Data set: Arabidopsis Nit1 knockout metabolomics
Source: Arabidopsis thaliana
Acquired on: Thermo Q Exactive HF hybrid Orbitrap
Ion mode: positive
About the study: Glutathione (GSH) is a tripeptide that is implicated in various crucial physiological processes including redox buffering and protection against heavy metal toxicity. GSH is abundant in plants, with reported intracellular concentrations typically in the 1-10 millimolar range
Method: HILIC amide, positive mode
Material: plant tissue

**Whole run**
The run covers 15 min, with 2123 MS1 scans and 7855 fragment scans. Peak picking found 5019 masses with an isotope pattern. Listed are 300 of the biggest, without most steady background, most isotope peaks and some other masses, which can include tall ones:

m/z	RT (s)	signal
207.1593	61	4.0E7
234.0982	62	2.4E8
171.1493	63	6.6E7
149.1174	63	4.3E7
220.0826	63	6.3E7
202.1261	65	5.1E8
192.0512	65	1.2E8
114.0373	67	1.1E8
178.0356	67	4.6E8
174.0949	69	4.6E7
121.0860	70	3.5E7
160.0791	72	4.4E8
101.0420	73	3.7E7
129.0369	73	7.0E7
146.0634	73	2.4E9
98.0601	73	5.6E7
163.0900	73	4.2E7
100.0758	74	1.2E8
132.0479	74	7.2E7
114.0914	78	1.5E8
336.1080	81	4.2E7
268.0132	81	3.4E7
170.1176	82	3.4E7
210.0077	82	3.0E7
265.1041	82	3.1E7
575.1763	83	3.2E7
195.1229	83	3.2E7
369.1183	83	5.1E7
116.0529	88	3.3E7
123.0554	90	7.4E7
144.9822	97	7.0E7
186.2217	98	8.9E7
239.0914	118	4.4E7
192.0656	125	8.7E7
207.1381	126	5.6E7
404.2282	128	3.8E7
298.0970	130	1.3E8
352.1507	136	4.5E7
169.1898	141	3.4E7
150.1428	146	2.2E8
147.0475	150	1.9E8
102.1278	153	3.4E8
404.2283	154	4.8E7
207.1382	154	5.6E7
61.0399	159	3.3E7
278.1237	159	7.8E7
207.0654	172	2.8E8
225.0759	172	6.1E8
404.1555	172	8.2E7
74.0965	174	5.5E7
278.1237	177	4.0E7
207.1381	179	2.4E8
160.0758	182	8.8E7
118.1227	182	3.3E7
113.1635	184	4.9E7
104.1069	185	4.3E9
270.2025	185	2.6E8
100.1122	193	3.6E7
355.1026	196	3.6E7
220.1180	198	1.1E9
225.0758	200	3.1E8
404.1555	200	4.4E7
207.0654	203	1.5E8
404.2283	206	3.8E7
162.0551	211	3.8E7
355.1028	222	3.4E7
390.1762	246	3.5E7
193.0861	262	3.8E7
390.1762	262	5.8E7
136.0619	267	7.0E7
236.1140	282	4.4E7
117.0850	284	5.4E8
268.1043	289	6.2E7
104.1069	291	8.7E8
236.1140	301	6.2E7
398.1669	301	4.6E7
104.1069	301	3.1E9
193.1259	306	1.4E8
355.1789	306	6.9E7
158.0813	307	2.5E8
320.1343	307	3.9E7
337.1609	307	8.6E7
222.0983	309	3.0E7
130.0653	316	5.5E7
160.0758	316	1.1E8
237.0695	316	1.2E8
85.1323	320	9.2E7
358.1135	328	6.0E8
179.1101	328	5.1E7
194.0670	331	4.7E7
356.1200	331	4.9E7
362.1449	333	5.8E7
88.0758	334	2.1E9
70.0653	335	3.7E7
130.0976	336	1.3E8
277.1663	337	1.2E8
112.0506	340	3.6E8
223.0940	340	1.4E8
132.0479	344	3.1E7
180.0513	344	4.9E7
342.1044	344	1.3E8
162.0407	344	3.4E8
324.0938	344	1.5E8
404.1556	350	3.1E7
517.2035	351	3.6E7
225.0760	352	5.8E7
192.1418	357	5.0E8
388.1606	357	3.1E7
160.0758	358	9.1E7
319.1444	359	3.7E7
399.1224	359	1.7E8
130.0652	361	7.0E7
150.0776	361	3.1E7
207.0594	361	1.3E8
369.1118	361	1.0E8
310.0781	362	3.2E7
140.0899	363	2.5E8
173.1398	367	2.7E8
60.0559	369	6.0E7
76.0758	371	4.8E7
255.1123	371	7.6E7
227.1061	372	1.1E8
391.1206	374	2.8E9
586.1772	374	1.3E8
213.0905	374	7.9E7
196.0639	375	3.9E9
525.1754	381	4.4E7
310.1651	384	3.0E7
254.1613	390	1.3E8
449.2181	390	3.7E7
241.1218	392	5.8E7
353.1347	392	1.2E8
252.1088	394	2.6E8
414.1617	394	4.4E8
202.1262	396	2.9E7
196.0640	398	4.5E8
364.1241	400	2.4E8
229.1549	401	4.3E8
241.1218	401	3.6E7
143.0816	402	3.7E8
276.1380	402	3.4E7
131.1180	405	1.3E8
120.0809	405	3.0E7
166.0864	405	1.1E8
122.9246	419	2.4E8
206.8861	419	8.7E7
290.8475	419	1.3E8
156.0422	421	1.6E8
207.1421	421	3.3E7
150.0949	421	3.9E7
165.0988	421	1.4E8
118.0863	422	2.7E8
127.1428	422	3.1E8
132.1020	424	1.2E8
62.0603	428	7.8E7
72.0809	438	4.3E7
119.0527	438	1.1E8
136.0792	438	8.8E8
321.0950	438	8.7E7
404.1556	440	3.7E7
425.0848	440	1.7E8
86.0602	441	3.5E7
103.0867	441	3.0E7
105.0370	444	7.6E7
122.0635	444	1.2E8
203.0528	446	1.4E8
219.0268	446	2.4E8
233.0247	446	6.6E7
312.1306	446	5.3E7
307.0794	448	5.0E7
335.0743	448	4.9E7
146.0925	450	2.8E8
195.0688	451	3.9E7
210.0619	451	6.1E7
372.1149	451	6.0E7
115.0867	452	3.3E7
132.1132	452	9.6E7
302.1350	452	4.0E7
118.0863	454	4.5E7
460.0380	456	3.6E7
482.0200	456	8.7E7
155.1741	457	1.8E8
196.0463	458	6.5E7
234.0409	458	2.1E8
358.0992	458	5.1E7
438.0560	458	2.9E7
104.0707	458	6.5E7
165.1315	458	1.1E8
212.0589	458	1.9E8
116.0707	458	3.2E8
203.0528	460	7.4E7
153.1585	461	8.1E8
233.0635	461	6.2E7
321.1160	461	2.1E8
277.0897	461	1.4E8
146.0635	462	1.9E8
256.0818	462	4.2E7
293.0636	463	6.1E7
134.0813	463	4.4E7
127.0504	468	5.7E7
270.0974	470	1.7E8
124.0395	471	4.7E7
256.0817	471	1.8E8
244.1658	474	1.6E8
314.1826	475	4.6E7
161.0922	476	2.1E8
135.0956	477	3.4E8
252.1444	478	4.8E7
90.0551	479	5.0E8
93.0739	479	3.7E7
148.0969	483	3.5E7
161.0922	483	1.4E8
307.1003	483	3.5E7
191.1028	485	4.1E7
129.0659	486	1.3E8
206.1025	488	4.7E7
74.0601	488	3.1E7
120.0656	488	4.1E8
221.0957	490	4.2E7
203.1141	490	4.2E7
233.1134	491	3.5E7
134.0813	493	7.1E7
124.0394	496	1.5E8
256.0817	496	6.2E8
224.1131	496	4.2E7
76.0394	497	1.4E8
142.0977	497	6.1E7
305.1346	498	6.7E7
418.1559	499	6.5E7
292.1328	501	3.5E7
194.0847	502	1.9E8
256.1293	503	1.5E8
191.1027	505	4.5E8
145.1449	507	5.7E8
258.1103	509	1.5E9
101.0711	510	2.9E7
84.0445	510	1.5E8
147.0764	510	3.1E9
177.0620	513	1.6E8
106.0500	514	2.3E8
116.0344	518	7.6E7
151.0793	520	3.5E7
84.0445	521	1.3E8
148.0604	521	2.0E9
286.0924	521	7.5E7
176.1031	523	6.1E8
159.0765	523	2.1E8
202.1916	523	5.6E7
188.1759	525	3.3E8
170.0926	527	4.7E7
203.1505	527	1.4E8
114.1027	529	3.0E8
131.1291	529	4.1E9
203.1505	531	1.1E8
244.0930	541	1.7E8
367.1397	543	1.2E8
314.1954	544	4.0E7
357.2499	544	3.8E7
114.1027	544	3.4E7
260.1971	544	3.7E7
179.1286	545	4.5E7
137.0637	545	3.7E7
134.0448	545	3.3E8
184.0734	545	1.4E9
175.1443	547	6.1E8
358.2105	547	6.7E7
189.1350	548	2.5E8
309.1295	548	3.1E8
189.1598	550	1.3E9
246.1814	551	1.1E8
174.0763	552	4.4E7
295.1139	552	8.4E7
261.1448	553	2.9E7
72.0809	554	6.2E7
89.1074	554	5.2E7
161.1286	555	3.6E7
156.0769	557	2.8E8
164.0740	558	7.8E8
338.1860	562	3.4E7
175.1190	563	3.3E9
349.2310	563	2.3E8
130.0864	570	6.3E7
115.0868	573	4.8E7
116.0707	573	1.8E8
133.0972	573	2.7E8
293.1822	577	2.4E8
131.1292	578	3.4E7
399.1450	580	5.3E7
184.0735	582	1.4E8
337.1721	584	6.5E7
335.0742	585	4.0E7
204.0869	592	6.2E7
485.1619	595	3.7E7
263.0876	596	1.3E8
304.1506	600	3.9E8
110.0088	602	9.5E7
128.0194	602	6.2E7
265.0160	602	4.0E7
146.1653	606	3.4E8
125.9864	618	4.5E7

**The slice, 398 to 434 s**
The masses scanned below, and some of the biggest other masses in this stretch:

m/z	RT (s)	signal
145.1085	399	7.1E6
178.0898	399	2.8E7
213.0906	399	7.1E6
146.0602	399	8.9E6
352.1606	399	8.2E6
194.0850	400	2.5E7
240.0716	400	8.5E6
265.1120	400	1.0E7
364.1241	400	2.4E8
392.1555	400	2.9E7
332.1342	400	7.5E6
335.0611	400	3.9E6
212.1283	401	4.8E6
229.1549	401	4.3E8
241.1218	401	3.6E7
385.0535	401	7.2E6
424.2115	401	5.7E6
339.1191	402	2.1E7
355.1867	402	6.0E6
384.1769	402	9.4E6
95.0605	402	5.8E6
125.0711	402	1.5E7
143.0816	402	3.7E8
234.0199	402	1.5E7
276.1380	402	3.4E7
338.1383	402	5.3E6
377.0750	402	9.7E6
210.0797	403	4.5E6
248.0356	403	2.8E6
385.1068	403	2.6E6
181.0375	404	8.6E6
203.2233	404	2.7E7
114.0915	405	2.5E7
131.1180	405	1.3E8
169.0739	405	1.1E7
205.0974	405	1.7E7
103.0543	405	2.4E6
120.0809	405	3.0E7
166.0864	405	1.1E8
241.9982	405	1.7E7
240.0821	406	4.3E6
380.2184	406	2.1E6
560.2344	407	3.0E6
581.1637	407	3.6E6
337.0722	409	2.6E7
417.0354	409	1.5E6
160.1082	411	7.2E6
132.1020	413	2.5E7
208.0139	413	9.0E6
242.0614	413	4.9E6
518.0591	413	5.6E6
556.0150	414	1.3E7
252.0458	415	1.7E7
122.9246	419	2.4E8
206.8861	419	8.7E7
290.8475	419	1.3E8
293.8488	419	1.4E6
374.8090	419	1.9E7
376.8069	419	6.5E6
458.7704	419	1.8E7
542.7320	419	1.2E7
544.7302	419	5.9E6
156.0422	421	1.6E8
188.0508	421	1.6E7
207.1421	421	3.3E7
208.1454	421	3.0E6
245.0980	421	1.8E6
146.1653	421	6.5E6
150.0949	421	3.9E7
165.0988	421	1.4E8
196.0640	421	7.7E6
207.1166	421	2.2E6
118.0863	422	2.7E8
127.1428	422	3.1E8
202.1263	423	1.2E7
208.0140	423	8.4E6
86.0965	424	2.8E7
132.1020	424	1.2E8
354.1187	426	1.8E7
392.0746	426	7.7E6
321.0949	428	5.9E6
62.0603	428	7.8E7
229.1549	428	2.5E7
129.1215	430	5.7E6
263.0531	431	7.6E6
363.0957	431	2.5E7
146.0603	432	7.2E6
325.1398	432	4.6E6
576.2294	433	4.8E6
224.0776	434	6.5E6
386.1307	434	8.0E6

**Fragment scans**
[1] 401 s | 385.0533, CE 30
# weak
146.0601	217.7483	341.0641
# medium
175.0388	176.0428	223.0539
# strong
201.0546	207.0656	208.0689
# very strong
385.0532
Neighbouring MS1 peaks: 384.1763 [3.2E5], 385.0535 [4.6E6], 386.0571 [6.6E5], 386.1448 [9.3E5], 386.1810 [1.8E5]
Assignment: Ion C14H18KO10+, likely [M+K]+ of C14H18O10; structure open. Another ion of the same compound would help confirm this. Confidence 0.91.
Peaks: 175.0388 = C10H7O3+; 201.0546 = C12H9O3+; 207.0656 = C11H11O4+ (loss of C3H7KO6); 341.0641 = C13H18KO8+ (loss of CO2); 385.0532 = C14H18KO10+ precursor

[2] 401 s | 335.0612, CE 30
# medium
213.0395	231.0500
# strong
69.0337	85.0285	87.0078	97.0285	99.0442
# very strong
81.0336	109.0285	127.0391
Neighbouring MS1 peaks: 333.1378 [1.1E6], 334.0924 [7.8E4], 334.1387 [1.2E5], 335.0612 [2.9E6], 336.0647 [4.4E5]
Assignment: Ion formula probably C12H15O11+. Confidence 0.75.
Peaks: 69.0337 = C4H5O+; 81.0336 = C5H5O+; 85.0285 = C4H5O2+; 87.0078 = C3H3O3+; 97.0285 = C5H5O2+; 99.0442 = C5H7O2+; 109.0285 = C6H5O2+; 127.0391 = C6H7O3+; 213.0395 = C9H9O6+ (loss of C3H6O5); 231.0500 = C9H11O7+ (loss of C3H4O4)

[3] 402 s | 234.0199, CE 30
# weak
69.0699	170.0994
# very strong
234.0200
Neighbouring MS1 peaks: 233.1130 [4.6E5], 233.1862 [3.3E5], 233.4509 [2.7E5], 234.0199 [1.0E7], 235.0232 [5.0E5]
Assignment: Best structure, with high confidence: MES, O=S(=O)(O)CCN1CCOCC1 (C6H13NO4S, [M+K]+). Another ion of the same compound would help confirm this. Confidence 0.92.
Peaks: 69.0699 = C5H9+ (loss of CH4KNO4S); 234.0200 = C6H13KNO4S+ precursor

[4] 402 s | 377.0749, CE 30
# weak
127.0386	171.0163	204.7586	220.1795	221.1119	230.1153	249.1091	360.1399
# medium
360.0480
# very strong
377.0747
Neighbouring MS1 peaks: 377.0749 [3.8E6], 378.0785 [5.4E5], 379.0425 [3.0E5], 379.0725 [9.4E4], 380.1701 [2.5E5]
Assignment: Ion C15H18KN2O7+, likely [M+K]+ of C15H18N2O7; structure open. Another ion of the same compound would help confirm this. Confidence 0.93.
Peaks: 127.0386 = C6H7O3+; 171.0163 = C4H8KN2O3+; 360.0480 = C15H15KNO7+ (loss of NH3); 377.0747 = C15H18KN2O7+ precursor

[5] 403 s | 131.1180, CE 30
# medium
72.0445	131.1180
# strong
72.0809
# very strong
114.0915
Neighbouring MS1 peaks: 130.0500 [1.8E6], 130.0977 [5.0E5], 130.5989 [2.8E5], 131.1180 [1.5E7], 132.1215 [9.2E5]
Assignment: Best structure, with high confidence: N-acetylputrescine, CC(=O)NCCCCN (C6H14N2O, [M+H]+). Confidence 1.00.
Peaks: 72.0445 = C3H6NO+ (loss of C3H9N); 72.0809 = C4H10N+ (*CCCCN); 114.0915 = C6H12NO+ (loss of NH3); 131.1180 = C6H15N2O+ precursor
Chance of each structure for C6H14N2O [M+H]+: N-acetylputrescine, CC(=O)NCCCCN, p=100%; other, p=0%

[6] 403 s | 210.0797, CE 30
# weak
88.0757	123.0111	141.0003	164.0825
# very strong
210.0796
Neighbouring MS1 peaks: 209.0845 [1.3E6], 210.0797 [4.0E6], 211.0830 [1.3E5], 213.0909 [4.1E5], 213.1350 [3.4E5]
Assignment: Best structure, with high confidence: 3[N-Morpholino]propane sulfonic acid, O=S(=O)(O)CCCN1CCOCC1 (C7H15NO4S, [M+H]+). Confidence 0.94.
Peaks: 88.0757 = C4H10NO+ (*N1CCOCC1); 123.0111 = C3H7O3S+ (loss of C4H9NO); 210.0796 = C7H16NO4S+ precursor
Chance of each structure for C7H15NO4S [M+H]+: 3[N-Morpholino]propane sulfonic acid, O=S(=O)(O)CCCN1CCOCC1, p=94%; other, p=6%

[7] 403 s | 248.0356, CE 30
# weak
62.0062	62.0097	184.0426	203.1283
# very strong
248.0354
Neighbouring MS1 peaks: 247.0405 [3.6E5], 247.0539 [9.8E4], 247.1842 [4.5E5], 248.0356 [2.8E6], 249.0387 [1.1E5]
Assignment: Elutes with scan 6, and the two masses fit one molecule, C7H15NO4S, as [M+H]+ there and [M+K]+ here. That would make the ion C7H15KNO4S+.

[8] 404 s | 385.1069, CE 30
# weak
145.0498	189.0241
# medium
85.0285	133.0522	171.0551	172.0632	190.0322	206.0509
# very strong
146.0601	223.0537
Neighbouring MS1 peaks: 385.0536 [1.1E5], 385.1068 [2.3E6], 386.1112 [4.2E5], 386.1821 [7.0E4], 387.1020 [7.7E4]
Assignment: [M+H]+ of C16H20N2O7S; a weak lead is OCC1OC(SC(Cc2c[nH]c3cccc(O)c23)=NO)C(O)C(O)C1O or something close to it. Confidence 0.52.
Peaks: 85.0285 = C4H5O2+; 146.0601 = C9H8NO+; 171.0551 = C10H7N2O+; 172.0632 = C10H8N2O+•; 190.0322 = C10H8NOS+ (loss of C6H13NO6); 223.0537 = C10H11N2O2S+ (loss of C6H10O5)
Chance of each structure for C16H20N2O7S [M+H]+: OCC1OC(SC(Cc2c[nH]c3cccc(O)c23)=NO)C(O)C(O)C1O, p=41%; OCC1OC(SC(Cc2c[nH]c3ccc(O)cc23)=NO)C(O)C(O)C1O (in silico), p=6%; other, p=53%

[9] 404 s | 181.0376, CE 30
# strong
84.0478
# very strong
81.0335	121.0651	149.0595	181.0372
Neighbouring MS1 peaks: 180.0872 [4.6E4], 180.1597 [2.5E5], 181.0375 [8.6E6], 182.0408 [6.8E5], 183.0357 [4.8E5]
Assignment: Composition C6H10KN2O2+; not identified further. Another ion of the same compound would help confirm this.

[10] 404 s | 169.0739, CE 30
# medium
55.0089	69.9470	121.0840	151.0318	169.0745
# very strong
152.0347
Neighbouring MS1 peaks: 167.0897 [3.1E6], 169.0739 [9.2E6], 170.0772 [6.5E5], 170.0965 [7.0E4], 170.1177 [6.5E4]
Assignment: Comes out with scan 5, and the two masses fit one molecule, C6H14N2O, as [M+H]+ there and [M+K]+ here. The ion is then C6H14KN2O+.

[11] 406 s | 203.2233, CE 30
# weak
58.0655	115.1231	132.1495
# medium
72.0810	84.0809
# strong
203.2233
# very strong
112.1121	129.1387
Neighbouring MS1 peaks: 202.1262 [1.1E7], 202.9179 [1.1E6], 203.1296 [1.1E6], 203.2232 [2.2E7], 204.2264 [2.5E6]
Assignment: Ion C10H27N4+, likely [M+H]+ of C10H26N4; structure open. Confidence 0.99.
Peaks: 58.0655 = C3H8N+ (loss of C7H19N3); 72.0810 = C4H10N+ (loss of C6H17N3); 84.0809 = C5H10N+; 129.1387 = C7H17N2+ (loss of C3H10N2); 203.2233 = C10H27N4+ precursor

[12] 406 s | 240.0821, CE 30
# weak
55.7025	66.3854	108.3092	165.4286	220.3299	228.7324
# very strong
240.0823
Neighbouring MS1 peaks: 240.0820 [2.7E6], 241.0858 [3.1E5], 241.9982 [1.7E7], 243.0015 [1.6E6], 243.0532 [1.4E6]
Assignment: Composition C10H19KNOS+; not identified further. Another ion of the same compound would help confirm this.

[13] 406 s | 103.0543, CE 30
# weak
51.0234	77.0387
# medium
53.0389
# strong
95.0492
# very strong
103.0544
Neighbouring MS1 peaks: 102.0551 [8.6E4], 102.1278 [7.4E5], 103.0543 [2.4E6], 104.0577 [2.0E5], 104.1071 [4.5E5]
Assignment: Composition C8H7+; not identified further. May be an in-source fragment.

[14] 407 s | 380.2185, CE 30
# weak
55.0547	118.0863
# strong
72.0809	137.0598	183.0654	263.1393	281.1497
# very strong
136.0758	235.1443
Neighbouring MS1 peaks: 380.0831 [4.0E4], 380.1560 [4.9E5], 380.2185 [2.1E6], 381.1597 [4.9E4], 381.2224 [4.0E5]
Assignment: [M+H]+ of C19H29N3O5; a weak lead is Val-tyr-val, CC(C)C(N)C(=O)NC(Cc1ccc(O)cc1)C(=O)NC(C(=O)O)C(C)C or something close to it. Confidence 0.60.
Peaks: 72.0809 = C4H10N+; 136.0758 = C8H10NO+; 137.0598 = C8H9O2+; 183.0654 = C9H11O4+ (loss of C10H19N3O); 235.1443 = C13H19N2O2+ (loss of C6H11NO3); 263.1393 = C14H19N2O3+ (loss of C5H11NO2); 281.1497 = C14H21N2O4+ (loss of C5H9NO)

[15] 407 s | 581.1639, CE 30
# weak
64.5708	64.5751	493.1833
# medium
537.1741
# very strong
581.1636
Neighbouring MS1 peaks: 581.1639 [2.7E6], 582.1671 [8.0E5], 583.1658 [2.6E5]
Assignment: Ion C25H34KO13+, likely [M+K]+ of C25H34O13; structure open. Another ion of the same compound would help confirm this. Confidence 0.92.
Peaks: 493.1833 = C23H34KO9+ (loss of C2O4); 537.1741 = C24H34KO11+ (loss of CO2); 581.1636 = C25H34KO13+ precursor

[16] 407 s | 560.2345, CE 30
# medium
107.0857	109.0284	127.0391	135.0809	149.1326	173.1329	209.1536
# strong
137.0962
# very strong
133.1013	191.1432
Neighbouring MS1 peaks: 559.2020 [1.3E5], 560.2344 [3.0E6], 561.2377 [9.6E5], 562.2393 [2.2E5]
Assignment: Comes out with scan 15, and together they fit one molecule, C25H34O13, as [M+K]+ there and [M+NH4]+ here. The ion is then C25H38NO13+.
Peaks: 107.0857 = C8H11+; 109.0284 = C6H5O2+; 127.0391 = C6H7O3+; 133.1013 = C10H13+; 135.0809 = C9H11O+; 137.0962 = C9H13O+; 149.1326 = C11H17+; 173.1329 = C13H17+; 191.1432 = C13H19O+; 209.1536 = C13H21O2+
Chance of each structure for C25H34O13 [M+NH4]+: CC1=CC(=O)CC(C)(C)C1C=CC(C)OC1OC(COC(=O)CC(=O)O)C(O)C(OC(=O)CC(=O)O)C1O (in silico), p=11%; other, p=89%

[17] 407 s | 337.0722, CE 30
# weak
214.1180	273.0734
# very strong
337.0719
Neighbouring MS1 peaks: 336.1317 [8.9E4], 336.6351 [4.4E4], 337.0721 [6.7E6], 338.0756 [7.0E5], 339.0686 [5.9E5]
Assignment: Composition C11H22KO7S+; not identified further. Another ion of the same compound would help confirm this.

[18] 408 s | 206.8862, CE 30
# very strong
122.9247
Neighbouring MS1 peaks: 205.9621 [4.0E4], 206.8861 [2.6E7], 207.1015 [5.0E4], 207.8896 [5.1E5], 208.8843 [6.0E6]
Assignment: Reads as inorganic or metal-containing ion. This scan alone may not settle the call. Confidence 0.78.

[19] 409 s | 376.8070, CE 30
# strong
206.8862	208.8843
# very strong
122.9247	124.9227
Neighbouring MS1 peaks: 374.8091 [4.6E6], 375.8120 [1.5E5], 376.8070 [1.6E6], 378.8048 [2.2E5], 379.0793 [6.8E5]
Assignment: Reads as inorganic or metal-containing ion. Confidence 0.80.

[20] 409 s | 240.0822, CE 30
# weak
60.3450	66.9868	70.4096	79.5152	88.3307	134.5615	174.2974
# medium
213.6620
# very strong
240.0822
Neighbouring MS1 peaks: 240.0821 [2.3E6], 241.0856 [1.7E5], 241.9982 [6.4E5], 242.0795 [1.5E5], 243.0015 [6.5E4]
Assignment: Composition C10H19KNOS+; not identified further. Another ion of the same compound would help confirm this.

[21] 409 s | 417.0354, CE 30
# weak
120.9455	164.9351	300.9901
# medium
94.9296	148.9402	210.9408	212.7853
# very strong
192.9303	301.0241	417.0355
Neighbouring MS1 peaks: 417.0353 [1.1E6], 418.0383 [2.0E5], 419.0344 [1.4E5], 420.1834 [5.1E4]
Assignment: Reads as inorganic or metal-containing ion. Confidence 0.80.

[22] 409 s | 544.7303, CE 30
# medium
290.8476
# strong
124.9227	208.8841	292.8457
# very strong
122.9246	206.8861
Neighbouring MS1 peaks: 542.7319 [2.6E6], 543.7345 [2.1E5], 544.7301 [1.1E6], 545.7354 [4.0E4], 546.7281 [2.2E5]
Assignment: Reads as inorganic or metal-containing ion. Confidence 0.80.

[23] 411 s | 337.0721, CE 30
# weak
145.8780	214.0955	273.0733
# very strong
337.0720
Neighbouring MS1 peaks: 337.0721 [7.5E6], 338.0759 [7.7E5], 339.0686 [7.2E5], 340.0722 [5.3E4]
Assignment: Composition C11H22KO7S+; not identified further. Another ion of the same compound would help confirm this.

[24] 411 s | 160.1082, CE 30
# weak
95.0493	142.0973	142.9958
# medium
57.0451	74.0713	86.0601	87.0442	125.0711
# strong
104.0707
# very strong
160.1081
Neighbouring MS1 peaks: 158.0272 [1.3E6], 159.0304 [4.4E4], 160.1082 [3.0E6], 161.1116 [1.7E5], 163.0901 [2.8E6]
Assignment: [M+H]+ of C6H13N3O2, probably 4-[(N'-methylcarbamimidoyl)amino]butanoic acid, CN=C(N)NCCCC(=O)O. Confidence 0.74.
Peaks: 57.0451 = C2H5N2+ (loss of C4H9NO2); 86.0601 = C4H8NO+ (loss of C2H6N2O); 87.0442 = C4H7O2+ (*CCCC(=O)O); 104.0707 = C4H10NO2+ (*NCCCC(=O)O); 125.0711 = C6H9N2O+ (loss of H2O + NH3); 142.0973 = C6H12N3O+ (loss of H2O); 160.1081 = C6H14N3O2+ precursor
Chance of each structure for C6H13N3O2 [M+H]+: 4-[(N'-methylcarbamimidoyl)amino]butanoic acid, CN=C(N)NCCCC(=O)O, p=74%; other, p=26%

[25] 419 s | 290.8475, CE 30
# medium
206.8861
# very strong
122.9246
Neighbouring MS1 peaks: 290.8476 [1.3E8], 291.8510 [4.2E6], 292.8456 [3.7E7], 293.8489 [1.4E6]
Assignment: Reads as inorganic or metal-containing ion. This scan alone may not settle the call. Confidence 0.78.

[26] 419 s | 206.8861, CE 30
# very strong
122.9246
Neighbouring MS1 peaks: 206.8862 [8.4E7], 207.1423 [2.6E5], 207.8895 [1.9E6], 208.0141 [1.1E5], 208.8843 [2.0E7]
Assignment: Reads as inorganic or metal-containing ion. This scan alone may not settle the call. Confidence 0.78.

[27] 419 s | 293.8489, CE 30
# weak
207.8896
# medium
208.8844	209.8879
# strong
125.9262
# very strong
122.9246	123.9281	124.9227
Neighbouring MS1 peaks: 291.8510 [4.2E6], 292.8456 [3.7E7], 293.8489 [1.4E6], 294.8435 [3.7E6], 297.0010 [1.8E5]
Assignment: Reads as inorganic or metal-containing ion. Confidence 0.80.

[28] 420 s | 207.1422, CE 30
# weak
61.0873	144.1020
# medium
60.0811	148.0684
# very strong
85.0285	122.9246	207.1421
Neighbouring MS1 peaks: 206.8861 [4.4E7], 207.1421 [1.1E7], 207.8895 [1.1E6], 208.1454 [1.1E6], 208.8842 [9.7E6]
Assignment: No confident match or formula. The spectrum may be mixed.

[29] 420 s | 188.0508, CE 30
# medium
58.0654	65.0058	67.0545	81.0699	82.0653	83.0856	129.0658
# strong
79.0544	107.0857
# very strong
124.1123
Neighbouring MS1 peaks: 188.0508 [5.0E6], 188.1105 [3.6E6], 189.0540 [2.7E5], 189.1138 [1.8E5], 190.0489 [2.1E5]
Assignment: Composition C6H15KNOS+; not identified further. Another ion of the same compound would help confirm this.

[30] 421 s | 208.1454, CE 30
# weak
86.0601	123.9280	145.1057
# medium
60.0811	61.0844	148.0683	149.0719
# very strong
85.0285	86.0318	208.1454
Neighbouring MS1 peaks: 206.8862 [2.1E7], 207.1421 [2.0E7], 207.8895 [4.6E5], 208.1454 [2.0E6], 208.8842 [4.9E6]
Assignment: Mass differences fit C3H9N to 149.0719. Fragments with one fitting formula: 86.0601 C4H8NO+, 60.0811 C3H10N+.

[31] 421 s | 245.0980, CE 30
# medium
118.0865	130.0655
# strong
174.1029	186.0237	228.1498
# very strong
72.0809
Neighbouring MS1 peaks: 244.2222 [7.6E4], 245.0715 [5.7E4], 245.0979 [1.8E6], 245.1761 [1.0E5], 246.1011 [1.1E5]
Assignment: Mass differences fit C3H9N to 186.0237. Fragments with one fitting formula: 174.1029 C10H12N3+.

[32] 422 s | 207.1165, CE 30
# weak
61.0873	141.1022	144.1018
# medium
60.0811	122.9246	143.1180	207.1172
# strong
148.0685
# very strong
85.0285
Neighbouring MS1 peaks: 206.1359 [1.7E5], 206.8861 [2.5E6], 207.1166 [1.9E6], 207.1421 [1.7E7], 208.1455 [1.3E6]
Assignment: Tentative formulas, best first: C8H19N2O2S+, score 0.81. Top candidate: [M+H]+ of C8H18N2O2S. Under C8H19N2O2S+: fragment formulas: 144.1018 C7H14NO2+, 143.1180 C7H15N2O+, 85.0285 C4H5O2+, 60.0811 C3H10N+. The spectrum may be mixed.

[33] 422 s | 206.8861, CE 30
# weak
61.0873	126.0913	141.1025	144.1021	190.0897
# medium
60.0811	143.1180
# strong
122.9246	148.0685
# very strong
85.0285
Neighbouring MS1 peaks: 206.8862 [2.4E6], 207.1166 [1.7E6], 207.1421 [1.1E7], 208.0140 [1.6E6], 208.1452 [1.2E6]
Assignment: Reads as inorganic or metal-containing ion. This scan alone may not settle the call. Confidence 0.78. The spectrum may be mixed.

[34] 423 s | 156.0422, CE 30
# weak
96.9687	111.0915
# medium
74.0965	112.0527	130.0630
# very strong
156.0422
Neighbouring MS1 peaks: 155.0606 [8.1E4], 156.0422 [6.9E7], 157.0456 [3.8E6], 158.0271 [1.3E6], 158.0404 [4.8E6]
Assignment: Mass differences fit CO2 to 112.0527, C3H9N to 96.9687.

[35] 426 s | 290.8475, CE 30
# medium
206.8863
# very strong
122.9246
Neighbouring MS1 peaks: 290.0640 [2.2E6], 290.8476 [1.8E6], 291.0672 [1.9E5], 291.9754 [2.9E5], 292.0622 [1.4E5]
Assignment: Reads as inorganic or metal-containing ion. This scan alone may not settle the call. Confidence 0.78.

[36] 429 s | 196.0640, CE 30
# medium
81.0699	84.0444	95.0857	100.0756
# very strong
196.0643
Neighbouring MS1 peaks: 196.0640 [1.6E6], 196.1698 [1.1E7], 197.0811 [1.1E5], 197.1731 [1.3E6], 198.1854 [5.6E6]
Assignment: Ion formula probably C6H14NO4S+. Confidence 0.88. The spectrum may be mixed.
Peaks: 81.0699 = C6H9+; 84.0444 = C4H6NO+; 100.0756 = C5H10NO+ (loss of CH4O3S); 196.0643 = C6H14NO4S+ precursor

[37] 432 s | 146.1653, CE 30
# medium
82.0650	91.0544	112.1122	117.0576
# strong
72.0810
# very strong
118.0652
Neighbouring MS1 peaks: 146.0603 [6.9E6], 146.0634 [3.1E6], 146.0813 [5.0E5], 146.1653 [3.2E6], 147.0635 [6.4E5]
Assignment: Composition C7H20N3+; not identified further. This scan alone may not settle the call. The spectrum may be mixed.

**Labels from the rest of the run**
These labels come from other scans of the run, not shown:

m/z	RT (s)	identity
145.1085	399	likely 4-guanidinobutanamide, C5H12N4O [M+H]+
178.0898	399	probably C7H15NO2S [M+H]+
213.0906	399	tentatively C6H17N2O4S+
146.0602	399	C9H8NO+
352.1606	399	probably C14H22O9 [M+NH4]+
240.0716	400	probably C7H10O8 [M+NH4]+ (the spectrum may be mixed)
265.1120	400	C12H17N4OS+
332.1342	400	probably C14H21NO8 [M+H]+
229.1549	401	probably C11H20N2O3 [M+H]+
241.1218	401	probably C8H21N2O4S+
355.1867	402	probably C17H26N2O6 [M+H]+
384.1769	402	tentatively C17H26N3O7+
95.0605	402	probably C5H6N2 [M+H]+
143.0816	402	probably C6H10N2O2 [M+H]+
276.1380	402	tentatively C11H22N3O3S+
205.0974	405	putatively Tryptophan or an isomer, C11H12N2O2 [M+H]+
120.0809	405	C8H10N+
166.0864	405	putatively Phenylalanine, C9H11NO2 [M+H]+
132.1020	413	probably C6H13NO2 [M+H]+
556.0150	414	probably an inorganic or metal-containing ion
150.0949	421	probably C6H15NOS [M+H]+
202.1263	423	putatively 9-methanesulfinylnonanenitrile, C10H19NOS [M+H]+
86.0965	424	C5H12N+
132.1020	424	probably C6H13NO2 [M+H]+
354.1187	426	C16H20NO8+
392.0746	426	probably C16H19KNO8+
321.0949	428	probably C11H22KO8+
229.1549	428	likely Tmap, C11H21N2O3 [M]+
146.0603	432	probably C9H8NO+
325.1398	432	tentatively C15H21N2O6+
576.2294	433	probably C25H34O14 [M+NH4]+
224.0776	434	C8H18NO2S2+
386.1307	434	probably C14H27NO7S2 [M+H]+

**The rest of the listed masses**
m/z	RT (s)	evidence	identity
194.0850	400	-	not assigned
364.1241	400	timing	probably [M+NH4]+ of the molecule that gives 385.0535 (C14H18O10)
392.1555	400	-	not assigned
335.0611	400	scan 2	tentatively C12H15O11+
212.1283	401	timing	probably [M+H-NH3]+ of the molecule that gives 229.1549 (C11H20N2O3)
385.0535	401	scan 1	probably C14H18O10 [M+K]+
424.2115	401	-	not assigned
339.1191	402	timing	probably [M+H]+ of the molecule that gives 377.0750 (C15H18N2O7)
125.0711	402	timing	probably [M+H-H2O]+ of the molecule that gives 143.0816 (C6H10N2O2)
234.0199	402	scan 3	likely MES, C6H13NO4S [M+K]+, usually a lab contaminant
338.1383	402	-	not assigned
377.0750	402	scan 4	probably C15H18N2O7 [M+K]+
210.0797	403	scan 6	3[N-Morpholino]propane sulfonic acid, C7H15NO4S [M+H]+, usually a lab contaminant
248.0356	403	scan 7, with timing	probably [M+K]+ of the molecule that gives 210.0797 (3[N-Morpholino]propane sulfonic acid), usually a lab contaminant
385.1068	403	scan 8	tentatively OCC1OC(SC(Cc2c[nH]c3cccc(O)c23)=NO)C(O)C(O)C1O or an isomer, C16H20N2O7S [M+H]+
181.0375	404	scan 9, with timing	probably [M+K]+ of the molecule that gives 143.0816 (C6H10N2O2)
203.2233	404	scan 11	probably C10H26N4 [M+H]+
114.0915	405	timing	probably [M+H-NH3]+ of the molecule that gives 131.1180 (N-acetylputrescine)
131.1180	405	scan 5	N-acetylputrescine, C6H14N2O [M+H]+
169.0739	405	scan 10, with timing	probably [M+K]+ of the molecule that gives 131.1180 (N-acetylputrescine)
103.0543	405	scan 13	probably C8H7+
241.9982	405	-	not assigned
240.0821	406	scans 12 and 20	probably C10H19KNOS+
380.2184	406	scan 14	tentatively Val-tyr-val or an isomer, C19H29N3O5 [M+H]+
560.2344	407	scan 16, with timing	probably [M+NH4]+ of the molecule that gives 581.1637 (C25H34O13)
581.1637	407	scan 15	probably C25H34O13 [M+K]+
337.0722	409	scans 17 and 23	probably C11H22KO7S+
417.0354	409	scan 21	probably an inorganic or metal-containing ion
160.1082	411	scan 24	likely 4-[(N'-methylcarbamimidoyl)amino]butanoic acid, C6H13N3O2 [M+H]+
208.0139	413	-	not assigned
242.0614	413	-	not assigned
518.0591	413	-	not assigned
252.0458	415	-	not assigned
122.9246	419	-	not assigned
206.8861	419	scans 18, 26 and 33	probably an inorganic or metal-containing ion
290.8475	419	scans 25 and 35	probably an inorganic or metal-containing ion
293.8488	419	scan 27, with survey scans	probably an isotope peak of 290.8475
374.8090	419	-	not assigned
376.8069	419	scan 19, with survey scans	probably an isotope peak of 374.8090
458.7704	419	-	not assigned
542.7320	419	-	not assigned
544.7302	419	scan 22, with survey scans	probably an isotope peak of 542.7320
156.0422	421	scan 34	not assigned
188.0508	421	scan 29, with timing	probably [M+K]+ of the molecule that gives 150.0949 (C6H15NOS)
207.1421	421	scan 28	not assigned
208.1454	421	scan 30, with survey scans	probably an isotope peak of 207.1421
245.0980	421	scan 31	not assigned
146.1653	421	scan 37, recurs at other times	probably C7H20N3+ (the spectrum may be mixed) (perhaps background, or a peak's tail)
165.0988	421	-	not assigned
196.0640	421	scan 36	tentatively C6H14NO4S+ (the spectrum may be mixed)
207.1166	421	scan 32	not assigned
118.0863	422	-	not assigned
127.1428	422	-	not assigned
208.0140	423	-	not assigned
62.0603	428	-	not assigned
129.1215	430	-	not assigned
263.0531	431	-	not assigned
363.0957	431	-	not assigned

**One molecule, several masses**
- At 401 s, 2 masses probably come from one molecule, C11H20N2O3: 229.1549 [M+H]+ and 212.1283 [M+H-NH3]+.
- At 401 s, 2 masses probably come from one molecule, C14H18O10: 385.0535 [M+K]+ and 364.1241 [M+NH4]+.
- At 402 s, 2 masses probably come from one molecule, C15H18N2O7: 377.0750 [M+K]+ and 339.1191 [M+H]+.
- At 402 s, 3 masses probably come from one molecule, C6H10N2O2: 143.0816 [M+H]+, 181.0375 [M+K]+ and 125.0711 [M+H-H2O]+.
- At 403 s, 2 masses probably come from one molecule, 3[N-Morpholino]propane sulfonic acid (C7H15NO4S), usually a lab contaminant: 210.0797 [M+H]+ and 248.0356 [M+K]+.
- At 405 s, 3 masses probably come from one molecule, N-acetylputrescine (C6H14N2O): 131.1180 [M+H]+, 169.0739 [M+K]+ and 114.0915 [M+H-NH3]+.
- At 407 s, 2 masses probably come from one molecule, C25H34O13: 581.1637 [M+K]+ and 560.2344 [M+NH4]+.
- At 421 s, 2 masses probably come from one molecule, C6H15NOS: 150.0949 [M+H]+ and 188.0508 [M+K]+.